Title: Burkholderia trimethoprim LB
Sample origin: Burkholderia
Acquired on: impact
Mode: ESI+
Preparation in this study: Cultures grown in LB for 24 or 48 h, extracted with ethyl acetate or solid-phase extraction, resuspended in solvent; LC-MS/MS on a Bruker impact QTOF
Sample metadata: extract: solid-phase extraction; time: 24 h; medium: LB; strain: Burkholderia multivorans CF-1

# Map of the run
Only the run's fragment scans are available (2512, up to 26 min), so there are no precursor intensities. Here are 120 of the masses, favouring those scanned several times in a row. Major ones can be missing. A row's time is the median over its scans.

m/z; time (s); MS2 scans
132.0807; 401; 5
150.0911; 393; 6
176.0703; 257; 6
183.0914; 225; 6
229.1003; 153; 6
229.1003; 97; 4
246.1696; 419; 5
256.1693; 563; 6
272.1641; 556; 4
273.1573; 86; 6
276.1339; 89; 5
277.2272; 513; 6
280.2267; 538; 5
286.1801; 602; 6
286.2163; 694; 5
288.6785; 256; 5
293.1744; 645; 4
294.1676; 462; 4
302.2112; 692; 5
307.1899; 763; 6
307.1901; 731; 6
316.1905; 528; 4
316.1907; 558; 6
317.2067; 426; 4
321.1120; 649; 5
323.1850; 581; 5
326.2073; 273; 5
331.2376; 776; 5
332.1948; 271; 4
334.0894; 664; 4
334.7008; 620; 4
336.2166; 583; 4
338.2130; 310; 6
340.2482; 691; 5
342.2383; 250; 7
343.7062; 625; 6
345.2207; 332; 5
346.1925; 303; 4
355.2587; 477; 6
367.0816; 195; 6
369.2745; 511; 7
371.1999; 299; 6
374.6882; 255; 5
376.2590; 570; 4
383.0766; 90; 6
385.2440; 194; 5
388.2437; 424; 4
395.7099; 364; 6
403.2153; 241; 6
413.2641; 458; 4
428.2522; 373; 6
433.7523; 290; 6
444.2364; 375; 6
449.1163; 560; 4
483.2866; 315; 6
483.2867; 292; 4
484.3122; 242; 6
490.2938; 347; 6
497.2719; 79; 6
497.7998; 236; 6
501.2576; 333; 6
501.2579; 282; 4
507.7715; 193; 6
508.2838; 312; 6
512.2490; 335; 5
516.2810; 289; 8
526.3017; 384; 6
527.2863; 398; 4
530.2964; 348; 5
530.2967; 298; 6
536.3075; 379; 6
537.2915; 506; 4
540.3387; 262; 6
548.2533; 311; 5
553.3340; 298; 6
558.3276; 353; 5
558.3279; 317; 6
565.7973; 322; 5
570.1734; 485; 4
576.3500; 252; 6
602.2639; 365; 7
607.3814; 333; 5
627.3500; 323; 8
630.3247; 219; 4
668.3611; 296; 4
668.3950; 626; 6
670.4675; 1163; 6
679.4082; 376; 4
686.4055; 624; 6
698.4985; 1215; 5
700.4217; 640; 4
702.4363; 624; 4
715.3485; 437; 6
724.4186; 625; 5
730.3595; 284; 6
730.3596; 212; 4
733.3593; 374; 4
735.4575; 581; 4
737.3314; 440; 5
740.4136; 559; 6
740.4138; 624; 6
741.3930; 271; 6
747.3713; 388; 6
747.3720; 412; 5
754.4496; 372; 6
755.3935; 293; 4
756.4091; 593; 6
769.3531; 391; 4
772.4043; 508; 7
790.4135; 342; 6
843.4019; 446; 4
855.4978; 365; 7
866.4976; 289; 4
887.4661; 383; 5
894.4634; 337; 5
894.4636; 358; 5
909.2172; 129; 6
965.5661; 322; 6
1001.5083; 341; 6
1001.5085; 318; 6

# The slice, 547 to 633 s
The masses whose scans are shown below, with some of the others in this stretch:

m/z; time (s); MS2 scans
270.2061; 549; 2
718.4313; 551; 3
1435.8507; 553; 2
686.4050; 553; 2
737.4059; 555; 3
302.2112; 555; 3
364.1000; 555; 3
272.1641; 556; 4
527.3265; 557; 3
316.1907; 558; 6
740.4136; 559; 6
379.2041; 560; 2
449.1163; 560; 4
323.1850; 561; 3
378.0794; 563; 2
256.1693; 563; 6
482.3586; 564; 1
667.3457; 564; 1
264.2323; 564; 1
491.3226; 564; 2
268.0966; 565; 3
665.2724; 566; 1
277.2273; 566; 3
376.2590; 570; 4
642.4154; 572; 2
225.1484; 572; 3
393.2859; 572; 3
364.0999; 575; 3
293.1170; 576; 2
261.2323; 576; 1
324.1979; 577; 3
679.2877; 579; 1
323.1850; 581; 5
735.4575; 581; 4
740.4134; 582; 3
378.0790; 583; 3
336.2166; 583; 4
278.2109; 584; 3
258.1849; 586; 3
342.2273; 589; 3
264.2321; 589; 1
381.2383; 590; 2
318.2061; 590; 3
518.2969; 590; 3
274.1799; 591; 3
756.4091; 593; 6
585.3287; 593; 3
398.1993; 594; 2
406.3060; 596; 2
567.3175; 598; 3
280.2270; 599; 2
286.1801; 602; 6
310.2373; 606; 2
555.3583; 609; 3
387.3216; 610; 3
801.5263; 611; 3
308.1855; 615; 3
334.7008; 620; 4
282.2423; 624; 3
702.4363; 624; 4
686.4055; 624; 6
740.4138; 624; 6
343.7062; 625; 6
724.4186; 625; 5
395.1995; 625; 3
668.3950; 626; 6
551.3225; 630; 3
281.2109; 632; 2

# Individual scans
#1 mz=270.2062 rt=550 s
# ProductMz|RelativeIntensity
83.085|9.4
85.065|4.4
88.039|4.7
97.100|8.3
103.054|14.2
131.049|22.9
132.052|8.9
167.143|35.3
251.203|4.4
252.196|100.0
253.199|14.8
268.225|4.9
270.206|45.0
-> C15H28NO3+; most likely C15H27NO3 as [M+H]+. No structure assigned.
Annotated peaks: m/z 83.085 C6H11+ (loss of C9H17NO3); m/z 85.065 C5H9O+ (loss of C10H19NO2); m/z 88.039 C3H6NO2+ (loss of C12H22O); m/z 97.100 C7H13+ (loss of C8H15NO3); m/z 103.054 C8H7+; m/z 131.049 C9H7O+; m/z 167.143 C11H19O+ (loss of C4H9NO2); m/z 252.196 C15H26NO2+ (loss of H2O); m/z 270.206 precursor

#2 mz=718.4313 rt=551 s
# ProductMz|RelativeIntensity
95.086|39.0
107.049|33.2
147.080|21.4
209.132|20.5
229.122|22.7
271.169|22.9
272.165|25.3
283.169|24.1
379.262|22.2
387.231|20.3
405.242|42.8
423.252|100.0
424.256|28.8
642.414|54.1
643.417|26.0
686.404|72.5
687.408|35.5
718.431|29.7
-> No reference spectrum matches. Candidate ion formulas, none certain: C43H60NO8+, score 0.38. By mass alone: 107.049 C7H7O+, 95.086 C7H11+.

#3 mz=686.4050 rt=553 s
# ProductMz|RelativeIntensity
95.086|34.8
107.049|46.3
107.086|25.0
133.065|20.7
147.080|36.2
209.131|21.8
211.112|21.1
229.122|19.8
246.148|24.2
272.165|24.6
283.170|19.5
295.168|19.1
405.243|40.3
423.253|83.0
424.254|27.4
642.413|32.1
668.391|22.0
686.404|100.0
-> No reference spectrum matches. Formula: undetermined. By mass alone: 107.086 C8H11+, 107.049 C7H7O+, 95.086 C7H11+.

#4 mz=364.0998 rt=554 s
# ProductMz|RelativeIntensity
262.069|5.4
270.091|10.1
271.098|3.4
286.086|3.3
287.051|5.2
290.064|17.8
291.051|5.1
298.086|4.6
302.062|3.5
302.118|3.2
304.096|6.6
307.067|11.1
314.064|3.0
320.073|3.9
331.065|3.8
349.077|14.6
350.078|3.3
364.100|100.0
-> C21H18NO3S+; most likely C21H17NO3S as [M+H]+. No structure assigned.
Annotated peaks: m/z 262.069 C17H12NS+ (loss of C4H6O3); m/z 270.091 C19H12NO+ (loss of C2H6O2S); m/z 271.098 C19H13NO+•; m/z 286.086 C19H12NO2+ (loss of C2H6OS); m/z 290.064 C18H12NOS+ (loss of C3H6O2); m/z 298.086 C20H12NO2+; m/z 302.118 C20H16NO2+ (loss of CH2OS); m/z 304.096 C19H14NO3+ (loss of C2H4S); m/z 307.067 C18H13NO2S+•; m/z 314.064 C20H12NOS+; m/z 320.073 C19H14NO2S+ (loss of C2H4O); m/z 331.065 C20H13NO2S+•; m/z 349.077 C20H15NO3S+•; m/z 364.100 precursor

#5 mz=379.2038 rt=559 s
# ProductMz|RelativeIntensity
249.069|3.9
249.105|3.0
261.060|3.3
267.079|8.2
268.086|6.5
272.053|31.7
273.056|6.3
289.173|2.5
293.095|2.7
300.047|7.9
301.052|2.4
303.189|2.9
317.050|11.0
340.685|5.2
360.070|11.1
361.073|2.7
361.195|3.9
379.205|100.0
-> Ion formula probably C20H31N2O3S+. This scan alone may not settle the call.

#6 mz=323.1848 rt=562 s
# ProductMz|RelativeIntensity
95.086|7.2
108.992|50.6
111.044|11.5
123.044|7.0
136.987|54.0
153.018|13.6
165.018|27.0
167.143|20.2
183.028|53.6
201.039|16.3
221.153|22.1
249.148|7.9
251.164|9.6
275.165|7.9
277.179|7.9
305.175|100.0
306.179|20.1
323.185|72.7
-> Ion formula C18H27O5+; adduct and structure open.
Annotated peaks: m/z 95.086 C7H11+; m/z 111.044 C6H7O2+; m/z 123.044 C7H7O2+; m/z 153.018 C7H5O4+ (loss of C11H22O); m/z 165.018 C8H5O4+ (loss of C10H22O); m/z 167.143 C11H19O+ (loss of C7H8O4); m/z 183.028 C8H7O5+ (loss of C10H20); m/z 221.153 C14H21O2+ (loss of C4H6O3); m/z 249.148 C15H21O3+ (loss of C3H6O2); m/z 251.164 C15H23O3+ (loss of C3H4O2); m/z 275.165 C17H23O3+ (loss of CH4O2); m/z 277.179 C17H25O3+ (loss of CH2O2); m/z 305.175 C18H25O4+ (loss of H2O); m/z 323.185 precursor

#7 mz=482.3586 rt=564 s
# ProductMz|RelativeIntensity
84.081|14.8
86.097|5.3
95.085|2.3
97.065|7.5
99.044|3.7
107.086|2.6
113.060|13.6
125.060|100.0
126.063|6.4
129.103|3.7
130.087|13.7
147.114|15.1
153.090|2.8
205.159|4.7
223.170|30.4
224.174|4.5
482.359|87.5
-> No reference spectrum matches. Candidate ion formulas, none certain: C26H48N3O5+, score 0.42; C24H53NO6P+, score 0.16. By mass alone: 130.087 C6H12NO2+, 125.060 C7H9O2+, 113.060 C6H9O2+, 97.065 C6H9O+, 86.097 C5H12N+, 84.081 C5H10N+.

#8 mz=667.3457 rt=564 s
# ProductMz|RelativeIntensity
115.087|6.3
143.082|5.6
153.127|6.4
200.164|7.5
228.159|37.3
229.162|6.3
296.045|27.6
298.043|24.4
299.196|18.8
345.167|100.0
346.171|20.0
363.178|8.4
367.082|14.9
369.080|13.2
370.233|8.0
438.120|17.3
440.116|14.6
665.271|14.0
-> Ion formula C36H52NaO10+; adduct and structure open. This ion alone may not settle the call.

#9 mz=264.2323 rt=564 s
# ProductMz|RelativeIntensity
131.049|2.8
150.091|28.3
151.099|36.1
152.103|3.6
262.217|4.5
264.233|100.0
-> C17H30NO+; most likely C17H29NO as [M+H]+. No structure assigned.
Annotated peaks: m/z 150.091 C9H12NO+ (loss of C8H18); m/z 151.099 C9H13NO+•; m/z 264.233 precursor

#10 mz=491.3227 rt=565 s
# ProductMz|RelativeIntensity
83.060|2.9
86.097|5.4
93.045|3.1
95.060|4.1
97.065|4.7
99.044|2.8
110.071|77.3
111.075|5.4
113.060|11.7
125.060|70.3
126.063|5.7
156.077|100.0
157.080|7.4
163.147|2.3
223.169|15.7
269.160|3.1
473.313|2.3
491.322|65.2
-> Ion formula probably C26H43N4O5+. This spectrum alone may not be enough to confirm it.
Annotated peaks: m/z 86.097 C5H12N+; m/z 95.060 C5H7N2+; m/z 97.065 C6H9O+; m/z 110.071 C5H8N3+; m/z 113.060 C6H9O2+; m/z 125.060 C7H9O2+; m/z 156.077 C6H10N3O2+; m/z 223.169 C14H23O2+; m/z 491.322 precursor

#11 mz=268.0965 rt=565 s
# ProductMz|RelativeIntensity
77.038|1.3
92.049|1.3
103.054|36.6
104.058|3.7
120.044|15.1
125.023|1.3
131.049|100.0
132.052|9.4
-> Ion formula C16H14NO3+; adduct and structure open. Class: Cinnamic acids and derivatives.
Annotated peaks: m/z 103.054 C8H7+ (loss of C8H7NO3); m/z 120.044 C7H6NO+ (loss of C9H8O2); m/z 131.049 C9H7O+ (loss of C7H7NO2)

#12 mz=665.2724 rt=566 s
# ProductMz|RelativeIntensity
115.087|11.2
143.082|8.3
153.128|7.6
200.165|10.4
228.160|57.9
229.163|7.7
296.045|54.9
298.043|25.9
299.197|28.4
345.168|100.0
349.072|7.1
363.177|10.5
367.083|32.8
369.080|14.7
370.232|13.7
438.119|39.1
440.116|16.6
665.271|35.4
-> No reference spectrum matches. Formula: undetermined. By mass alone: 153.128 C10H17O+, 143.082 C6H11N2O2+, 115.087 C5H11N2O+.

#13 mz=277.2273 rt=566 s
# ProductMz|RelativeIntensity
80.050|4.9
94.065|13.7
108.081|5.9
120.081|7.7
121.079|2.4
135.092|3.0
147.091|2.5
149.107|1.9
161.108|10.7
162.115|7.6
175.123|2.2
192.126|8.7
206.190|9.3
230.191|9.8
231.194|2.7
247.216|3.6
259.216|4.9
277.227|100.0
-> Ion formula probably C17H29N2O+.
Annotated peaks: m/z 80.050 C5H6N+ (loss of C12H23NO); m/z 94.065 C6H8N+ (loss of C11H21NO); m/z 108.081 C7H10N+ (loss of C10H19NO); m/z 120.081 C8H10N+ (loss of C9H19NO); m/z 135.092 C8H11N2+ (loss of C9H18O); m/z 147.091 C9H11N2+ (loss of C8H18O); m/z 149.107 C9H13N2+ (loss of C8H16O); m/z 161.108 C10H13N2+ (loss of C7H16O); m/z 162.115 C10H14N2+•; m/z 175.123 C11H15N2+ (loss of C6H14O); m/z 192.126 C11H16N2O+•; m/z 206.190 C14H24N+ (loss of C3H5NO); m/z 230.191 C16H24N+ (loss of CH5NO); m/z 247.216 C16H27N2+ (loss of CH2O); m/z 259.216 C17H27N2+ (loss of H2O); m/z 277.227 precursor

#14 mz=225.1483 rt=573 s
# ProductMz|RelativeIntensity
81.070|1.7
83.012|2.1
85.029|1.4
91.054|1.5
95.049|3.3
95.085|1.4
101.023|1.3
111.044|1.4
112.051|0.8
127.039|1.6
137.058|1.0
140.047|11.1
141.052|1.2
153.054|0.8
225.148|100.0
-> C13H21O3+; most likely C13H20O3 as [M+H]+. No structure assigned. Class: Pyrans.
Annotated peaks: m/z 81.070 C6H9+ (loss of C7H12O3); m/z 83.012 C4H3O2+ (loss of C9H18O); m/z 85.029 C4H5O2+ (loss of C9H16O); m/z 91.054 C7H7+ (loss of C6H14O3); m/z 95.049 C6H7O+ (loss of C7H14O2); m/z 95.085 C7H11+ (loss of C6H10O3); m/z 101.023 C4H5O3+ (loss of C9H16); m/z 111.044 C6H7O2+ (loss of C7H14O); m/z 127.039 C6H7O3+ (loss of C7H14); m/z 140.047 C7H8O3+•; m/z 153.054 C8H9O3+ (loss of C5H12); m/z 225.148 precursor
Possible structures for C13H20O3 [M+H]+ (probability): Violapyrone I, CCCCCCCc1cc(O)c(C)c(=O)o1: 0.12; Violapyrone B, Cc1c(O)cc(CCCCC(C)C)oc1=O: 0.08; none of these: 0.80

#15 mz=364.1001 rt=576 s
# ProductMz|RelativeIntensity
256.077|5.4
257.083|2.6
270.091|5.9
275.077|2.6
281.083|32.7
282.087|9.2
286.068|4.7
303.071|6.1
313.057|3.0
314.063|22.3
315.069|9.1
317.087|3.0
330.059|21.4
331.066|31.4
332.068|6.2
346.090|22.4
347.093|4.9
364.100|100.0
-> C21H18NO3S+; most likely C21H17NO3S as [M+H]+. No structure assigned.
Annotated peaks: m/z 270.091 C19H12NO+ (loss of C2H6O2S); m/z 281.083 C20H11NO+•; m/z 286.068 C19H12NS+ (loss of C2H6O3); m/z 303.071 C19H13NOS+•; m/z 314.063 C20H12NOS+; m/z 330.059 C20H12NO2S+; m/z 331.066 C20H13NO2S+•; m/z 346.090 C21H16NO2S+ (loss of H2O); m/z 364.100 precursor

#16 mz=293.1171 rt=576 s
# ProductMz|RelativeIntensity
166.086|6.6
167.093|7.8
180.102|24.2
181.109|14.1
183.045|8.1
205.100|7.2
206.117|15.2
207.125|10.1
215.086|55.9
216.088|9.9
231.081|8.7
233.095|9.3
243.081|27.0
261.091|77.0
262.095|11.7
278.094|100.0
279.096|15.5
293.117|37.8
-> C19H17O3+; most likely C19H16O3 as [M+H]+. No structure assigned. Class: Benzene and substituted derivatives.
Annotated peaks: m/z 183.045 C12H7O2+ (loss of C7H10O); m/z 205.100 C16H13+ (loss of C3H4O3); m/z 215.086 C17H11+ (loss of C2H6O3); m/z 231.081 C17H11O+ (loss of C2H6O2); m/z 243.081 C18H11O+; m/z 261.091 C18H13O2+ (loss of CH4O); m/z 278.094 C18H14O3+•; m/z 293.117 precursor

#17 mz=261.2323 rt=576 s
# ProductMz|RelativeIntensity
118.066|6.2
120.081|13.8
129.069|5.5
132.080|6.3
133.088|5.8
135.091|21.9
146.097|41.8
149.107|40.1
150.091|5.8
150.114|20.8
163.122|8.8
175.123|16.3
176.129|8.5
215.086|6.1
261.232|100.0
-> Ion formula probably C17H29N2+.
Annotated peaks: m/z 118.066 C8H8N+ (loss of C9H21N); m/z 120.081 C8H10N+ (loss of C9H19N); m/z 129.069 C10H9+; m/z 132.080 C9H10N+ (loss of C8H19N); m/z 135.091 C8H11N2+ (loss of C9H18); m/z 146.097 C10H12N+ (loss of C7H17N); m/z 149.107 C9H13N2+ (loss of C8H16); m/z 163.122 C10H15N2+ (loss of C7H14); m/z 175.123 C11H15N2+ (loss of C6H14); m/z 261.232 precursor

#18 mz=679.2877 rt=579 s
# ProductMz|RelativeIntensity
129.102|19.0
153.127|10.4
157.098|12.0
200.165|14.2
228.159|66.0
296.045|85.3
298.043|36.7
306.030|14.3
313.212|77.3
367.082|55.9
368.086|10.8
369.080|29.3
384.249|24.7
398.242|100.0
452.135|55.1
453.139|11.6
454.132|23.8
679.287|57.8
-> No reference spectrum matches. Formula: undetermined. By mass alone: 153.127 C10H17O+.

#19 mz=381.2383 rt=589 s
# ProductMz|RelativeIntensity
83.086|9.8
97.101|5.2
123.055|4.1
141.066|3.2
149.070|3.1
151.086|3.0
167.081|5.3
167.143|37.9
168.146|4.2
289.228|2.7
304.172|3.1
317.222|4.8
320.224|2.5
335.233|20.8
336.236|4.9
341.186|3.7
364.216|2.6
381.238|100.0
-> Best formula C20H32N2O5 as [M+H]+; not identified further.
Annotated peaks: m/z 83.086 C6H11+; m/z 97.101 C7H13+; m/z 123.055 C6H7N2O+; m/z 141.066 C6H9N2O2+; m/z 151.086 C8H11N2O+; m/z 167.081 C8H11N2O2+; m/z 167.143 C11H19O+; m/z 289.228 C18H29N2O+ (loss of C2H4O4); m/z 317.222 C19H29N2O2+ (loss of CH2O2 + H2O); m/z 335.233 C19H31N2O3+ (loss of CH2O2); m/z 381.238 precursor

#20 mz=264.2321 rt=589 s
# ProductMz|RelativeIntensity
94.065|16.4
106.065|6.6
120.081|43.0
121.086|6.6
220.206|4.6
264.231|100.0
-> Ion formula probably C17H30NO+.
Annotated peaks: m/z 94.065 C6H8N+ (loss of C11H22O); m/z 106.065 C7H8N+ (loss of C10H22O); m/z 120.081 C8H10N+ (loss of C9H20O); m/z 220.206 C15H26N+ (loss of C2H4O); m/z 264.231 precursor

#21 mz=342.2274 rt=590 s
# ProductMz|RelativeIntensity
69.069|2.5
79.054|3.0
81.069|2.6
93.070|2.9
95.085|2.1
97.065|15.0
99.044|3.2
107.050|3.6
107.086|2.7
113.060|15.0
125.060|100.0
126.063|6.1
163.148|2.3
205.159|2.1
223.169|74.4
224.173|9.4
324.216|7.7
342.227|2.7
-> Ion formula C18H32NO5+; adduct and structure open.
Annotated peaks: m/z 97.065 C6H9O+; m/z 113.060 C6H9O2+; m/z 125.060 C7H9O2+; m/z 223.169 C14H23O2+ (loss of C4H9NO3); m/z 324.216 C18H30NO4+ (loss of H2O); m/z 342.227 precursor

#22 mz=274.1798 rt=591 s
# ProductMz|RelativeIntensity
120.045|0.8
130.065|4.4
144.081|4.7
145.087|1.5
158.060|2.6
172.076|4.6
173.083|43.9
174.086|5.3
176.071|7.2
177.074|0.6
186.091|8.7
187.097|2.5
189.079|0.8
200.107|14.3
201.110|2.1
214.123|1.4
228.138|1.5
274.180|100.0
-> C17H24NO2+; most likely C17H23NO2 as [M+H]+. No structure assigned.
Annotated peaks: m/z 130.065 C9H8N+ (loss of C8H16O2); m/z 144.081 C10H10N+ (loss of C7H14O2); m/z 158.060 C10H8NO+ (loss of C7H16O); m/z 172.076 C11H10NO+ (loss of C6H14O); m/z 173.083 C11H11NO+•; m/z 176.071 C10H10NO2+ (loss of C7H14); m/z 186.091 C12H12NO+ (loss of C5H12O); m/z 200.107 C13H14NO+ (loss of C4H10O); m/z 274.180 precursor
Possible structures for C17H23NO2 [M+H]+ (probability): CCCCCCCc1c(C)c(O)c2ccccc2[n+]1[O-] (in silico): 0.13; 3-heptyl-1-hydroxy-2-methylquinolin-4-one, CCCCCCCc1c(C)n(O)c2ccccc2c1=O: 0.07; 2-n-octyl-4-hydroxyquinoline N-oxide, CCCCCCCCc1cc(O)c2ccccc2[n+]1[O-]: 0.06; none of these: 0.74

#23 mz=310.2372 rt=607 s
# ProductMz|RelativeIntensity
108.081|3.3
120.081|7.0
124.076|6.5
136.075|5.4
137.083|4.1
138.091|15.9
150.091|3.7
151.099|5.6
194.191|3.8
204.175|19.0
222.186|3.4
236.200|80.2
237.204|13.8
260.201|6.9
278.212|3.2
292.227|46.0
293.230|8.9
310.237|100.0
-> Ion formula C18H32NO3+; adduct and structure open.
Annotated peaks: m/z 108.081 C7H10N+; m/z 120.081 C8H10N+ (loss of C10H22O3); m/z 124.076 C7H10NO+ (loss of C11H22O2); m/z 136.075 C8H10NO+ (loss of C10H22O2); m/z 138.091 C8H12NO+ (loss of C10H20O2); m/z 150.091 C9H12NO+ (loss of C9H20O2); m/z 194.191 C13H24N+ (loss of C5H8O3); m/z 204.175 C14H22N+ (loss of C4H10O3); m/z 222.186 C14H24NO+ (loss of C4H8O2); m/z 236.200 C15H26NO+ (loss of C3H6O2); m/z 260.201 C17H26NO+; m/z 292.227 C18H30NO2+ (loss of H2O); m/z 310.237 precursor

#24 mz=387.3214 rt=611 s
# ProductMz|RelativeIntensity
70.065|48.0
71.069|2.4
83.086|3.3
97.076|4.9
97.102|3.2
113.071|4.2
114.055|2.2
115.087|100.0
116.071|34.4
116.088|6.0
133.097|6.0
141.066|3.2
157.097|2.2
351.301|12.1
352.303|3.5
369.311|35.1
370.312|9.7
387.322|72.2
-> Ion formula C21H43N2O4+; adduct and structure open. Class: Carboxylic acids and derivatives.
Annotated peaks: m/z 70.065 C4H8N+; m/z 97.076 C5H9N2+; m/z 113.071 C5H9N2O+; m/z 115.087 C5H11N2O+; m/z 116.071 C5H10NO2+; m/z 133.097 C5H13N2O2+; m/z 351.301 C21H39N2O2+ (loss of 2 H2O); m/z 369.311 C21H41N2O3+ (loss of H2O); m/z 387.322 precursor

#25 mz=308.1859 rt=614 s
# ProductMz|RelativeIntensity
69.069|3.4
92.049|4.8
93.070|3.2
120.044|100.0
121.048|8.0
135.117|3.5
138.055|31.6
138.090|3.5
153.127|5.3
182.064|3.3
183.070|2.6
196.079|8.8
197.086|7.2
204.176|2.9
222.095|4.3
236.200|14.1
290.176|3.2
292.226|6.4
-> C17H26NO4+; most likely C17H25NO4 as [M+H]+. No structure assigned. Class: Benzene and substituted derivatives.
Annotated peaks: m/z 92.049 C6H6N+; m/z 120.044 C7H6NO+ (loss of C10H20O3); m/z 138.055 C7H8NO2+ (loss of C10H18O2); m/z 153.127 C10H17O+ (loss of C7H9NO3); m/z 236.200 C15H26NO+ (loss of C2O3)
Possible structures for C17H25NO4 [M+H]+ (probability): O=C(CCCCCCCCCO)Nc1ccccc1C(=O)O (in silico): 0.15; none of these: 0.85

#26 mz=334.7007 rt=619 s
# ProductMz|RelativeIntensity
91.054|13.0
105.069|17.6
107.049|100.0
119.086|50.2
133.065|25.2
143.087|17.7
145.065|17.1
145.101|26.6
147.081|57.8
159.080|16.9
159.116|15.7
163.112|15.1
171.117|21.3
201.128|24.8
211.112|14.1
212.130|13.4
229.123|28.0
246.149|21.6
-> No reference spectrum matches. Formula: undetermined. By mass alone: 119.086 C9H11+, 107.049 C7H7O+, 105.069 C8H9+, 91.054 C7H7+.

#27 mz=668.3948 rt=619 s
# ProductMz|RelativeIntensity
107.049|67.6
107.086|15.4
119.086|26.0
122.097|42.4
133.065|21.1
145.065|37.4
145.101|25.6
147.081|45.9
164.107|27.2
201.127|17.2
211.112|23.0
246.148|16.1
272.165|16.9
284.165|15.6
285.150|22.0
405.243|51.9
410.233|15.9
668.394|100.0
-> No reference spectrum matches. Candidate ion formulas, none certain: C42H54NO6+, score 0.82. The first would be C42H53NO6 as [M+H]+. If C42H54NO6+: assigned ions: 410.233 C25H32NO4+, 405.243 C27H33O3+, 284.165 C18H22NO2+, 272.165 C17H22NO2+, 246.148 C15H20NO2+, 211.112 C15H15O+, 201.127 C14H17O+, 164.107 C10H14NO+, 147.081 C10H11O+, 145.101 C11H13+, 145.065 C10H9O+, 133.065 C9H9O+, 122.097 C8H12N+, 119.086 C9H11+, 107.086 C8H11+, 107.049 C7H7O+.

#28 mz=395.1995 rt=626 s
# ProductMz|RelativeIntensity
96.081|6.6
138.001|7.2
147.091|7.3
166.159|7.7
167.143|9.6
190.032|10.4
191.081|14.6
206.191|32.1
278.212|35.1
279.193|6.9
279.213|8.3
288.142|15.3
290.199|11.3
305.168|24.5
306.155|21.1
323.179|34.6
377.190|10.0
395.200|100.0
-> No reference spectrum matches. Candidate ion formulas, none certain: C20H31N2O4S+, score 0.86. The first would be C20H30N2O4S as [M+H]+. If C20H31N2O4S+: fragments: 377.190 C20H29N2O3S+, 323.179 C17H27N2O2S+, 305.168 C17H25N2OS+, 288.142 C17H22NOS+, 278.212 C17H28NO2+, 206.191 C14H24N+, 191.081 C10H11N2O2+, 190.032 C10H8NOS+, 167.143 C11H19O+, 166.159 C11H20N+, 147.091 C9H11N2+, 138.001 C6H4NOS+, 96.081 C6H10N+. Mass differences fit H2O to 377.190.

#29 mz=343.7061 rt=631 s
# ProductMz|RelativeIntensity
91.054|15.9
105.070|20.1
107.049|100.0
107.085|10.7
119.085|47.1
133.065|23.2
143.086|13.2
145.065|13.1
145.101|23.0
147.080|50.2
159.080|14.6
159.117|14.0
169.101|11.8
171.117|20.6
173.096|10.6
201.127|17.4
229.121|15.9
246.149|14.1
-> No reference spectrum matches. Formula: undetermined. By mass alone: 143.086 C11H11+, 119.085 C9H11+, 107.085 C8H11+, 107.049 C7H7O+, 105.070 C8H9+, 91.054 C7H7+.

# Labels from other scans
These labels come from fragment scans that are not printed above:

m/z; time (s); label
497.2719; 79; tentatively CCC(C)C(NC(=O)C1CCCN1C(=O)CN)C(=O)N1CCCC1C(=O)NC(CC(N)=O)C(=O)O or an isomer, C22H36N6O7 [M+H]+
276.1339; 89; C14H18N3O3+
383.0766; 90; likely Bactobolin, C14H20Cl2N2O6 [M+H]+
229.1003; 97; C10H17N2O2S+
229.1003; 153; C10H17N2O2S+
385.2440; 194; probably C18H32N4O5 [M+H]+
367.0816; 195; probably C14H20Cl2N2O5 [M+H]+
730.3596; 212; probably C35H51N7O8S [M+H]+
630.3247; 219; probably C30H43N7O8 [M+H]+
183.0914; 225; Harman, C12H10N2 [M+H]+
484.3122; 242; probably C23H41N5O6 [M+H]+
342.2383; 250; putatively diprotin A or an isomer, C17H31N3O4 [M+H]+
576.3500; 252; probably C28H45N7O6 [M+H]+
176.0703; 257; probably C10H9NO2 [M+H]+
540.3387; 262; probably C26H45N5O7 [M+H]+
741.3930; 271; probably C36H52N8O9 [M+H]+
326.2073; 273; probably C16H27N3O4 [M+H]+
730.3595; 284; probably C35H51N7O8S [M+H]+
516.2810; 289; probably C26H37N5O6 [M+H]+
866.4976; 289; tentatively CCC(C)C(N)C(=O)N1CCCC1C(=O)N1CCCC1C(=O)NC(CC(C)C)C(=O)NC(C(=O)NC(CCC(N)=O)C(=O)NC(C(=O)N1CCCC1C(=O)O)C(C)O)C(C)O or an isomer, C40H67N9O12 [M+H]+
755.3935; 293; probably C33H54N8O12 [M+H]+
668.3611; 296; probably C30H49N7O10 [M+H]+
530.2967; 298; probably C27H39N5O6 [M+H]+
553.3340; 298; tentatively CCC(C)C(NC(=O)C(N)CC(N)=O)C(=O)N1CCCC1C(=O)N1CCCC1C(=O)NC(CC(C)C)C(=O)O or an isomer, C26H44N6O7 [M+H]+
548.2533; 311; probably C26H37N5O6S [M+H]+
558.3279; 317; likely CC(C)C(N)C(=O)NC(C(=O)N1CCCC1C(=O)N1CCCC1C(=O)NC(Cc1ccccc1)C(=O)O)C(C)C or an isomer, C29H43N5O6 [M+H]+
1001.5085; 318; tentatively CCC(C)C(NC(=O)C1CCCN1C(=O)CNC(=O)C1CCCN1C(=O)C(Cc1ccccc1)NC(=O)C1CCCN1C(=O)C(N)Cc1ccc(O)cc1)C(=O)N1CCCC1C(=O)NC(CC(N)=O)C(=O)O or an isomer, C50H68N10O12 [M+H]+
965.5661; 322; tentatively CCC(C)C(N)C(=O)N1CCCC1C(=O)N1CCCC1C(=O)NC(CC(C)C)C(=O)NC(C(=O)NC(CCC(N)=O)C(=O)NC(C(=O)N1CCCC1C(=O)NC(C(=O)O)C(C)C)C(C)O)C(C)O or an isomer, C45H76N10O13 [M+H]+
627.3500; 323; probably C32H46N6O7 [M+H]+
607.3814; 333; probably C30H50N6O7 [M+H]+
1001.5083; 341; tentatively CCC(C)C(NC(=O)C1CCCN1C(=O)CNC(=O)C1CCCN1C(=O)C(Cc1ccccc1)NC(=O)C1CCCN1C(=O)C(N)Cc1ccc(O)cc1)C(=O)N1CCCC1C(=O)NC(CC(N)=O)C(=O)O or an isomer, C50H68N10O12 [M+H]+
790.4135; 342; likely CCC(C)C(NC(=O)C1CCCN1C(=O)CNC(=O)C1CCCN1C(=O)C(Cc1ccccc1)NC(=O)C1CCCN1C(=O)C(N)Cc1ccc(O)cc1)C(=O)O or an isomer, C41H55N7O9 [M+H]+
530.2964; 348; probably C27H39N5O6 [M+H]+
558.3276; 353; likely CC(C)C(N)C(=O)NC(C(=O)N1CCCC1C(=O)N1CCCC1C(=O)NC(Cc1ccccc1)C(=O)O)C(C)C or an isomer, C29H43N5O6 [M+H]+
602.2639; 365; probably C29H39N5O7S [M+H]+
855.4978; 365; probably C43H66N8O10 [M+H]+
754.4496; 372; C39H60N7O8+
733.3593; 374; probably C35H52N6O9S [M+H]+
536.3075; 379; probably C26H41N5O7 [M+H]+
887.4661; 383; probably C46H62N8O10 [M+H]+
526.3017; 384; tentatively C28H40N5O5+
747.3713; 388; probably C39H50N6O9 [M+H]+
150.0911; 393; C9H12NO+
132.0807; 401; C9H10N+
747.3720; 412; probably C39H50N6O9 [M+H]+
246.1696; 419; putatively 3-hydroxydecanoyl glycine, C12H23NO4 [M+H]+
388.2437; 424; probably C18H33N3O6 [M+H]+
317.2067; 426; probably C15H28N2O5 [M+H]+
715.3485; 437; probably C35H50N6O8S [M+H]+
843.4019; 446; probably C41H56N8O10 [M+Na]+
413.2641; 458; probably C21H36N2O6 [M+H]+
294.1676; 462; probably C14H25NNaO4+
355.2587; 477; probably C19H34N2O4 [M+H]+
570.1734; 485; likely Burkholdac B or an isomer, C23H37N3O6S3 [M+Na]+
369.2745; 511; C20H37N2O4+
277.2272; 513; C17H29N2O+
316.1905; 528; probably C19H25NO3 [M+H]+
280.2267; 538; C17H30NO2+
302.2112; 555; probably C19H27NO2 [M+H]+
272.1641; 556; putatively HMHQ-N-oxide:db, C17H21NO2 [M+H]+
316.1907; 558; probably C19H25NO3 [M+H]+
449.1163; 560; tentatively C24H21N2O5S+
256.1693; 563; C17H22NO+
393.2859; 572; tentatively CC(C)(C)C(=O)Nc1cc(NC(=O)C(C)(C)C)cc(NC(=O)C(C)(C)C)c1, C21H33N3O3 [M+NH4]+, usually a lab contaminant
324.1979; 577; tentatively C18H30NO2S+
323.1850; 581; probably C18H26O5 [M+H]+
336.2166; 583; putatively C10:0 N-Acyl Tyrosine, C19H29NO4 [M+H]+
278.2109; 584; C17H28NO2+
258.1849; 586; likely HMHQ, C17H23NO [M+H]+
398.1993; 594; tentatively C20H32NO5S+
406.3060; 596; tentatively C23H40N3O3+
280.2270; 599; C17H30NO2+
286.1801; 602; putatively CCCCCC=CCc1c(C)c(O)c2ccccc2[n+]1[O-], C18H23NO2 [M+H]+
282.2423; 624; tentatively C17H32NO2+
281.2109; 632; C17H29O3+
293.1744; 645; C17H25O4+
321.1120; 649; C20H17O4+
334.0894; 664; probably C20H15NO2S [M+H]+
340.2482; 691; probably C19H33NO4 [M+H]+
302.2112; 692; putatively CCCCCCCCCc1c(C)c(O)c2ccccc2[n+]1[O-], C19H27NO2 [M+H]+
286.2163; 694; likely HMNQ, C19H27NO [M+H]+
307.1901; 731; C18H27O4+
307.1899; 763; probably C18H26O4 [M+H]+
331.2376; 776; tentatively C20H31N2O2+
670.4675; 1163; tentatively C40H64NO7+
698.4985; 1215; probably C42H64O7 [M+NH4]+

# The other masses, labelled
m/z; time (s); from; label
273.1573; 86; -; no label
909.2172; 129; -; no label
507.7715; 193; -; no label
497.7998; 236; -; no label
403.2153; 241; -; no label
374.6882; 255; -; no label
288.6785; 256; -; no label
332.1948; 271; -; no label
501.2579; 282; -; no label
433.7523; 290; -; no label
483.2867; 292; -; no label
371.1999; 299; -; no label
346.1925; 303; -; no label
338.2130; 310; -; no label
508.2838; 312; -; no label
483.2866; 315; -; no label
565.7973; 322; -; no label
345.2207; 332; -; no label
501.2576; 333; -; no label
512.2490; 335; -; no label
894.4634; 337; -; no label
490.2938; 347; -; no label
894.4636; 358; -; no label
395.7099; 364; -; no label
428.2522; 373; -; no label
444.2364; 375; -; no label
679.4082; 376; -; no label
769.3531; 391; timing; probably [M+Na]+ of the molecule that gives 747.3713 (C39H50N6O9)
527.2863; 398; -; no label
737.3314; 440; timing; probably [M+Na]+ of the molecule that gives 715.3485 (C35H50N6O8S)
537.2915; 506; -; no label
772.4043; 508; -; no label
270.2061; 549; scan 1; probably C15H27NO3 [M+H]+
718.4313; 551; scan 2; no label
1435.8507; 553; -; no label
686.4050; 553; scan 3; no label
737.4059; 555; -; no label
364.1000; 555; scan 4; probably C21H17NO3S [M+H]+
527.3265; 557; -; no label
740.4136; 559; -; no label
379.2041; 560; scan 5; tentatively C20H31N2O3S+
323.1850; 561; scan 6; C18H27O5+
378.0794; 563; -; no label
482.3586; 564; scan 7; no label
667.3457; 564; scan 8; probably C36H52NaO10+
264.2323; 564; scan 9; probably C17H29NO [M+H]+
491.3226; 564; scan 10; tentatively C26H43N4O5+
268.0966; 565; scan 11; C16H14NO3+
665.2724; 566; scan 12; no label
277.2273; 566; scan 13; tentatively C17H29N2O+
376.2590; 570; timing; probably [M+H]+ of the molecule that gives 393.2859 (C21H33N3O3), usually a lab contaminant
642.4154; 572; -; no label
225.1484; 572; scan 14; probably C13H20O3 [M+H]+
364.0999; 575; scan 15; probably C21H17NO3S [M+H]+
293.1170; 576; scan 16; probably C19H16O3 [M+H]+
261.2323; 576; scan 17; tentatively C17H29N2+
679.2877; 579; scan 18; no label
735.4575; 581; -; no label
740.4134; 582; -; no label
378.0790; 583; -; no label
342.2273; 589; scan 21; C18H32NO5+
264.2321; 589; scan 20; tentatively C17H30NO+
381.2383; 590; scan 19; probably C20H32N2O5 [M+H]+
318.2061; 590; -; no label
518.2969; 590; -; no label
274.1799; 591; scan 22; probably C17H23NO2 [M+H]+
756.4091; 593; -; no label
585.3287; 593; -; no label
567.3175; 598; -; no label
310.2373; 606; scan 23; C18H32NO3+
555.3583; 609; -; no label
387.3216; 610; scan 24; C21H43N2O4+
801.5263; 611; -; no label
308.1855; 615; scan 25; probably C17H25NO4 [M+H]+
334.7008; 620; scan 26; no label
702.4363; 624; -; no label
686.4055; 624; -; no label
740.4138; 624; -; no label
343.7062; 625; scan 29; no label
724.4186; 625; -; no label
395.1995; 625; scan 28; no label
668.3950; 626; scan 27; no label
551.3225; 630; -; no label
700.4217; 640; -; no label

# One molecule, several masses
- At 388 s, 2 masses probably come from one molecule, C39H50N6O9: 747.3713 [M+H]+ and 769.3531 [M+Na]+.
- At 437 s, 2 masses probably come from one molecule, C35H50N6O8S: 715.3485 [M+H]+ and 737.3314 [M+Na]+.
- At 572 s, 2 masses probably come from one molecule, tentatively CC(C)(C)C(=O)Nc1cc(NC(=O)C(C)(C)C)cc(NC(=O)C(C)(C)C)c1 (C21H33N3O3), usually a lab contaminant: 393.2859 [M+NH4]+ and 376.2590 [M+H]+.